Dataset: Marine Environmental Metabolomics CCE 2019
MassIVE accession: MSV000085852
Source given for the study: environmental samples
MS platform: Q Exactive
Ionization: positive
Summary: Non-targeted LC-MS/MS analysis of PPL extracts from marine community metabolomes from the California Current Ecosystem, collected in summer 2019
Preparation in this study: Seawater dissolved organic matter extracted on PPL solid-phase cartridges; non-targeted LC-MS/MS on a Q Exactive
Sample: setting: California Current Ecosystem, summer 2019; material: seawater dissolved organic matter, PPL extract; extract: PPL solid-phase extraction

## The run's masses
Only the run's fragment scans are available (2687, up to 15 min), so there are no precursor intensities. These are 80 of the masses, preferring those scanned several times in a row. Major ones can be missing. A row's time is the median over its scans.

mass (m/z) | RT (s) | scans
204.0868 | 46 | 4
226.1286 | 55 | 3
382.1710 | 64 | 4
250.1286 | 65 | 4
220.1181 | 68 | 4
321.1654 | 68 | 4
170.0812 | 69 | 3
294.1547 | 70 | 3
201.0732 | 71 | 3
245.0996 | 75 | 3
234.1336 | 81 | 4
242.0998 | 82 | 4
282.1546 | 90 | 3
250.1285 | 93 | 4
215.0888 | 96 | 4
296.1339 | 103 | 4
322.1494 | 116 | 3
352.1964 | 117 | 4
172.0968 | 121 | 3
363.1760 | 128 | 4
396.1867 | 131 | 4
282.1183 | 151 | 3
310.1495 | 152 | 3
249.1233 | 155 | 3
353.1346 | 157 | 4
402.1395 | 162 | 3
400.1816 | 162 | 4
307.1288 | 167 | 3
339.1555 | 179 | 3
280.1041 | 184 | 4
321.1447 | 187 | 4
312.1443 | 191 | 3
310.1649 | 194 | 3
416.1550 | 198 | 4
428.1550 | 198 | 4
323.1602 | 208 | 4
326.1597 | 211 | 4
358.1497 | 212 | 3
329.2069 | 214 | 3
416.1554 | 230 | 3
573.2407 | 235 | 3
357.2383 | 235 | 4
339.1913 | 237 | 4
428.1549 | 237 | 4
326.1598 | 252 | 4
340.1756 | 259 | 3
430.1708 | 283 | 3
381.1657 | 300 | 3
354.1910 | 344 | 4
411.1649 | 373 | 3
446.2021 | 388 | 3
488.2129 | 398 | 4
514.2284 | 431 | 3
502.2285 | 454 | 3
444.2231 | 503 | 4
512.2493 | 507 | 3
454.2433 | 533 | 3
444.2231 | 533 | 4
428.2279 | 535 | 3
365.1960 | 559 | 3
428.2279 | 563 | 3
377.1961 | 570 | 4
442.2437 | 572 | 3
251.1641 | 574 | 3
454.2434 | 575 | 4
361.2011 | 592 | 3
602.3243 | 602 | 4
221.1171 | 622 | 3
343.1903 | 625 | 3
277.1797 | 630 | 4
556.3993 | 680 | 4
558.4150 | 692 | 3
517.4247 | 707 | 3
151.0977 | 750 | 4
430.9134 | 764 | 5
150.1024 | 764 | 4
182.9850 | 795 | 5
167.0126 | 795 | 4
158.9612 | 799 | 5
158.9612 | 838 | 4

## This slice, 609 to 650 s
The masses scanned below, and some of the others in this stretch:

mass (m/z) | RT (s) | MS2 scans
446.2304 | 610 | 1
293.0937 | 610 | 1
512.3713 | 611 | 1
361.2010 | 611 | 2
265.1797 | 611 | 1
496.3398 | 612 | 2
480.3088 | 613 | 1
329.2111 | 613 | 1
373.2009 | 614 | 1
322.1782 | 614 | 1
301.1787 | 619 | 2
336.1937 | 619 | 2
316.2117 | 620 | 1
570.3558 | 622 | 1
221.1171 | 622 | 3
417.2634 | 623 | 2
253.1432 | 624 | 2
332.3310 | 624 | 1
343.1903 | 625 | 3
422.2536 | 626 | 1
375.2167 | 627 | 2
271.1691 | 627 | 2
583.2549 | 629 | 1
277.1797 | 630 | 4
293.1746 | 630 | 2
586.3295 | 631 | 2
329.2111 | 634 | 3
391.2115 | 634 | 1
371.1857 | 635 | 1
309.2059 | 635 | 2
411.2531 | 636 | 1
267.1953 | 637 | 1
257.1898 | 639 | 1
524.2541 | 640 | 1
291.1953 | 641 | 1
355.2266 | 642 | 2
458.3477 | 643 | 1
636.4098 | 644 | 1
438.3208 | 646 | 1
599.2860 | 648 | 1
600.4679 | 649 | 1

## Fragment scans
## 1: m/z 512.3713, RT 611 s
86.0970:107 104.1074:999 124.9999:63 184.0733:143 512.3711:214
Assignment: Composition C25H55NO7P+; not identified further. (p = 0.96).
Peak formulas, by exact mass:
86.0970: C5H12N+
104.1074: C5H14NO+
124.9999: C2H6O4P+
184.0733: C5H15NO4P+
512.3711: C25H55NO7P+ (precursor)

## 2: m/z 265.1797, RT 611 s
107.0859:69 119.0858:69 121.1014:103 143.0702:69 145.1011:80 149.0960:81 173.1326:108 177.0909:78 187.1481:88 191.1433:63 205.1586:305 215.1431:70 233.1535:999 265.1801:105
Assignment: Ion C16H25O3+, likely [M+H]+ of C16H24O3; structure open. (p = 0.89).
Peak formulas, by exact mass:
107.0859: C8H11+
119.0858: C9H11+
121.1014: C9H13+
143.0702: C7H11O3+
145.1011: C11H13+
149.0960: C10H13O+
173.1326: C13H17+
177.0909: C11H13O2+
187.1481: C14H19+
191.1433: C13H19O+
205.1586: C14H21O+
215.1431: C15H19O+
233.1535: C15H21O2+
265.1801: C16H25O3+ (precursor)

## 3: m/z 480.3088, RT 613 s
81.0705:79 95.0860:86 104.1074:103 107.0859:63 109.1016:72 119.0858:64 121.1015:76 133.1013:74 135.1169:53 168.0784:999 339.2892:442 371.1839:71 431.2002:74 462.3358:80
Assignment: [M+H]+ of LPE 18:1, C23H46NO7P (rule-based lipid annotation).
Peak formulas, by exact mass:
81.0705: C6H9+
95.0860: C7H11+
107.0859: C8H11+
109.1016: C8H13+
119.0858: C9H11+
121.1015: C9H13+
133.1013: C10H13+
135.1169: C10H15+
168.0784: C5H15NO3P+
339.2892: C21H39O3+

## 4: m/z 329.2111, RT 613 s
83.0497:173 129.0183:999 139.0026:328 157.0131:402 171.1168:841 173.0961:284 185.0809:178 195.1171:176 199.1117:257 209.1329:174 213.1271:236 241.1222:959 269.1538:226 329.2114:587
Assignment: Tentative composition C21H29O3+. (p = 0.82).
Peak formulas, by exact mass:
83.0497: C5H7O+
171.1168: C13H15+
173.0961: C12H13O+
195.1171: C15H15+
199.1117: C14H15O+
209.1329: C16H17+
213.1271: C15H17O+
241.1222: C16H17O2+
269.1538: C18H21O2+
329.2114: C21H29O3+ (precursor)

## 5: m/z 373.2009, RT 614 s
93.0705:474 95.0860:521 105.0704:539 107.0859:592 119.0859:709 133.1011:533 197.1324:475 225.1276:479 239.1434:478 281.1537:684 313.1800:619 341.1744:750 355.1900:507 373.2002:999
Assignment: Composition C22H29O5+; not identified further. (p = 0.99).
Peak formulas, by exact mass:
93.0705: C7H9+
95.0860: C7H11+
105.0704: C8H9+
107.0859: C8H11+
119.0859: C9H11+
133.1011: C10H13+
197.1324: C15H17+
225.1276: C16H17O+
239.1434: C17H19O+
281.1537: C19H21O2+
313.1800: C20H25O3+
341.1744: C21H25O4+
355.1900: C22H27O4+
373.2002: C22H29O5+ (precursor)

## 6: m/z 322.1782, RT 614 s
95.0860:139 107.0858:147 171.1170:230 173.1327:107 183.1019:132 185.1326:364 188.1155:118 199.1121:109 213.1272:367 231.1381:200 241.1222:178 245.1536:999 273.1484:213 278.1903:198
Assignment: Losses from the precursor: CO2 to 278.1903. Fragments with one fitting formula: 173.1327 C13H17+, 171.1170 C13H15+, 107.0858 C8H11+, 95.0860 C7H11+.

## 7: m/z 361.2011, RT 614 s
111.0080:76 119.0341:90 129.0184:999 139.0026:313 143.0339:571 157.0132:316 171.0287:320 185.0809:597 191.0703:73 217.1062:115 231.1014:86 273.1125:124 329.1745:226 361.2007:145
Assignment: Tentative composition C21H29O5+. (p = 0.75).
Peak formulas, by exact mass:
111.0080: C5H3O3+
119.0341: C4H7O4+
129.0184: C5H5O4+
143.0339: C6H7O4+
157.0132: C6H5O5+
171.0287: C7H7O5+
185.0809: C9H13O4+
191.0703: C11H11O3+
231.1014: C14H15O3+
273.1125: C16H17O4+
329.1745: C20H25O4+
361.2007: C21H29O5+ (precursor)

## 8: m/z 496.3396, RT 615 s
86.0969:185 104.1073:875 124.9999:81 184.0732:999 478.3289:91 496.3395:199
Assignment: Level 3: LPC 16:0 | C24H50NO7P | [M+H]+. Branching and the place of the chain on the backbone are not determined.
Peak formulas, by exact mass:
86.0969: C5H12N+
104.1073: C5H14NO+
124.9999: C2H6O4P+
184.0732: C5H15NO4P+
478.3289: C24H49NO6P+
496.3395: C24H51NO7P+ (precursor)

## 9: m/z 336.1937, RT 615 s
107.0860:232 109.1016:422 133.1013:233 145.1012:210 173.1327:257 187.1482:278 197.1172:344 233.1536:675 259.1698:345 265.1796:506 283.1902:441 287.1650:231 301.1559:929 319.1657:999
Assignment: Probably not a sample metabolite as such: calcium adduct ion, CaC13H32N2O5+. (p = 0.55)

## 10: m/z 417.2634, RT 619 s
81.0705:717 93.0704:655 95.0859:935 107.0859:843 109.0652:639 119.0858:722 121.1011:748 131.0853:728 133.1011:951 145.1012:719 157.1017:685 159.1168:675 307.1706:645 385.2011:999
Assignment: Composition C25H37O5+; not identified further. (p = 1.00).
Peak formulas, by exact mass:
81.0705: C6H9+
93.0704: C7H9+
95.0859: C7H11+
107.0859: C8H11+
109.0652: C7H9O+
119.0858: C9H11+
121.1011: C9H13+
131.0853: C10H11+
133.1011: C10H13+
145.1012: C11H13+
157.1017: C12H13+
159.1168: C12H15+

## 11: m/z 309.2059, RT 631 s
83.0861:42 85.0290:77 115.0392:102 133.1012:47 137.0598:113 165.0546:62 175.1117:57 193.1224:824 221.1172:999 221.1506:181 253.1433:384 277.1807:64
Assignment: Ion C18H29O4+, likely [M+H]+ of C18H28O4; structure open. (p = 0.86).
Peak formulas, by exact mass:
83.0861: C6H11+
85.0290: C4H5O2+
115.0392: C5H7O3+
133.1012: C10H13+
137.0598: C8H9O2+
165.0546: C9H9O3+
175.1117: C12H15O+
193.1224: C12H17O2+
221.1172: C13H17O3+
253.1433: C14H21O4+
277.1807: C17H25O3+

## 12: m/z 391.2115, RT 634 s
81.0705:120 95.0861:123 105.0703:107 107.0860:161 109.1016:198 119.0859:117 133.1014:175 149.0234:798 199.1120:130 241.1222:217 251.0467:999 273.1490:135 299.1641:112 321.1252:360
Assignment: Ion C22H31O6+, likely [M+H]+ of C22H30O6; structure open. (p = 0.82).
Peak formulas, by exact mass:
81.0705: C6H9+
95.0861: C7H11+
105.0703: C8H9+
107.0860: C8H11+
109.1016: C8H13+
119.0859: C9H11+
133.1014: C10H13+
149.0234: C8H5O3+
199.1120: C14H15O+
241.1222: C16H17O2+
273.1490: C17H21O3+
299.1641: C19H23O3+

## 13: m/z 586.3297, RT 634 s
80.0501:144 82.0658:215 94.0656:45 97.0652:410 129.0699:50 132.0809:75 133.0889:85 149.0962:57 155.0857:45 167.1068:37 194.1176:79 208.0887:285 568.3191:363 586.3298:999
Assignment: Candidate ion formulas, none certain: C35H44N3O5+ 0.09. Fragments with one fitting formula: 155.0857 C12H11+, 132.0809 C9H10N+, 129.0699 C10H9+, 97.0652 C6H9O+, 94.0656 C6H8N+, 82.0658 C5H8N+, 80.0501 C5H6N+.

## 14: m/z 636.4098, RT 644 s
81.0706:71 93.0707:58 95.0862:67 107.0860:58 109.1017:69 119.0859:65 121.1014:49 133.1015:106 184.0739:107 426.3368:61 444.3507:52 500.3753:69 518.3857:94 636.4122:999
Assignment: Candidate ion formulas, none certain: C35H58NO9+ 0.71. Assuming C35H58NO9+: fragments: 518.3857 C31H52NO5+, 500.3753 C31H50NO4+, 444.3507 C28H46NO3+, 426.3368 C28H44NO2+, 133.1015 C10H13+, 121.1014 C9H13+, 119.0859 C9H11+, 109.1017 C8H13+, 107.0860 C8H11+, 95.0862 C7H11+, 93.0707 C7H9+, 81.0706 C6H9+.

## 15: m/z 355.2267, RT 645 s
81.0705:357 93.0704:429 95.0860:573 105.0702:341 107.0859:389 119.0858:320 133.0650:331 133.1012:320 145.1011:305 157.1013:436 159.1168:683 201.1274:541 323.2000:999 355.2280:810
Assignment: Composition C23H31O3+; not identified further. (p = 1.00).
Peak formulas, by exact mass:
81.0705: C6H9+
93.0704: C7H9+
95.0860: C7H11+
105.0702: C8H9+
107.0859: C8H11+
119.0858: C9H11+
133.0650: C9H9O+
133.1012: C10H13+
145.1011: C11H13+
157.1013: C12H13+
159.1168: C12H15+
201.1274: C14H17O+
355.2280: C23H31O3+ (precursor)

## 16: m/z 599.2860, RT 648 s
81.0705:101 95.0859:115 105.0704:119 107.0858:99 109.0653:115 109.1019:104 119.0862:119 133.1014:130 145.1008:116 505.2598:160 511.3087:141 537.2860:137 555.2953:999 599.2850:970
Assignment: Candidate ion formulas, none certain: C33H43O10+ 0.87. If right, neutral C33H42O10, [M+H]+. Assuming C33H43O10+: peaks explained: 555.2953 C32H43O8+, 537.2860 C32H41O7+, 511.3087 C31H43O6+, 505.2598 C31H37O6+, 145.1008 C11H13+, 133.1014 C10H13+, 119.0862 C9H11+, 109.1019 C8H13+, 109.0653 C7H9O+, 107.0858 C8H11+, 105.0704 C8H9+, 95.0859 C7H11+, 81.0705 C6H9+.

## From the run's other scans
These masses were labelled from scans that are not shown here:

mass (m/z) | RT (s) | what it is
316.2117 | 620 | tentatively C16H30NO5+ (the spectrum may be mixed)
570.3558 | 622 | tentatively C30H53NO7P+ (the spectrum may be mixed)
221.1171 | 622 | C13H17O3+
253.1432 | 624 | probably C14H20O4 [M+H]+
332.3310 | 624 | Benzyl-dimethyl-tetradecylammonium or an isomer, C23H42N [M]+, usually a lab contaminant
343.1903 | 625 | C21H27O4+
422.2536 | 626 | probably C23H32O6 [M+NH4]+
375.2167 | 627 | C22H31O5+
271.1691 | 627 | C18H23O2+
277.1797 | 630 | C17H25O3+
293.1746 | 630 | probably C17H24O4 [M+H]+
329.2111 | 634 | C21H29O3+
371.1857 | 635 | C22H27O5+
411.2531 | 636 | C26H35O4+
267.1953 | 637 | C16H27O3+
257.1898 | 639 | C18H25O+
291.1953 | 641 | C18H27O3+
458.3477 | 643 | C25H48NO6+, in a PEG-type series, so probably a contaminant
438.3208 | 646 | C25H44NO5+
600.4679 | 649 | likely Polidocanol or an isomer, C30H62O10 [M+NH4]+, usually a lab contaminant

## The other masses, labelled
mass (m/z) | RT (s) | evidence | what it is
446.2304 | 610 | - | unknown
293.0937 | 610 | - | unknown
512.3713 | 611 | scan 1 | C25H55NO7P+
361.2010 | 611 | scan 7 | tentatively C21H29O5+
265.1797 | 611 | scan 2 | probably C16H24O3 [M+H]+
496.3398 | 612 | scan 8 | LPC 16:0, C24H50NO7P [M+H]+
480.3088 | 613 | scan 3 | LPE 18:1, C23H46NO7P [M+H]+
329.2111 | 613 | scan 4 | tentatively C21H29O3+
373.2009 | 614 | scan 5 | C22H29O5+
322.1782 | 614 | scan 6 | unknown
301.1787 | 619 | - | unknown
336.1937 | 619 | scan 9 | probably a calcium adduct ion
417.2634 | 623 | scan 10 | C25H37O5+
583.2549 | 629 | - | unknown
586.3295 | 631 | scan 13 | unknown
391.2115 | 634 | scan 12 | probably C22H30O6 [M+H]+
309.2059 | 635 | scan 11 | probably C18H28O4 [M+H]+
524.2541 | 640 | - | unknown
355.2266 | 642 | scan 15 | C23H31O3+
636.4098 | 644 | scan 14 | unknown
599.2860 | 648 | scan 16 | unknown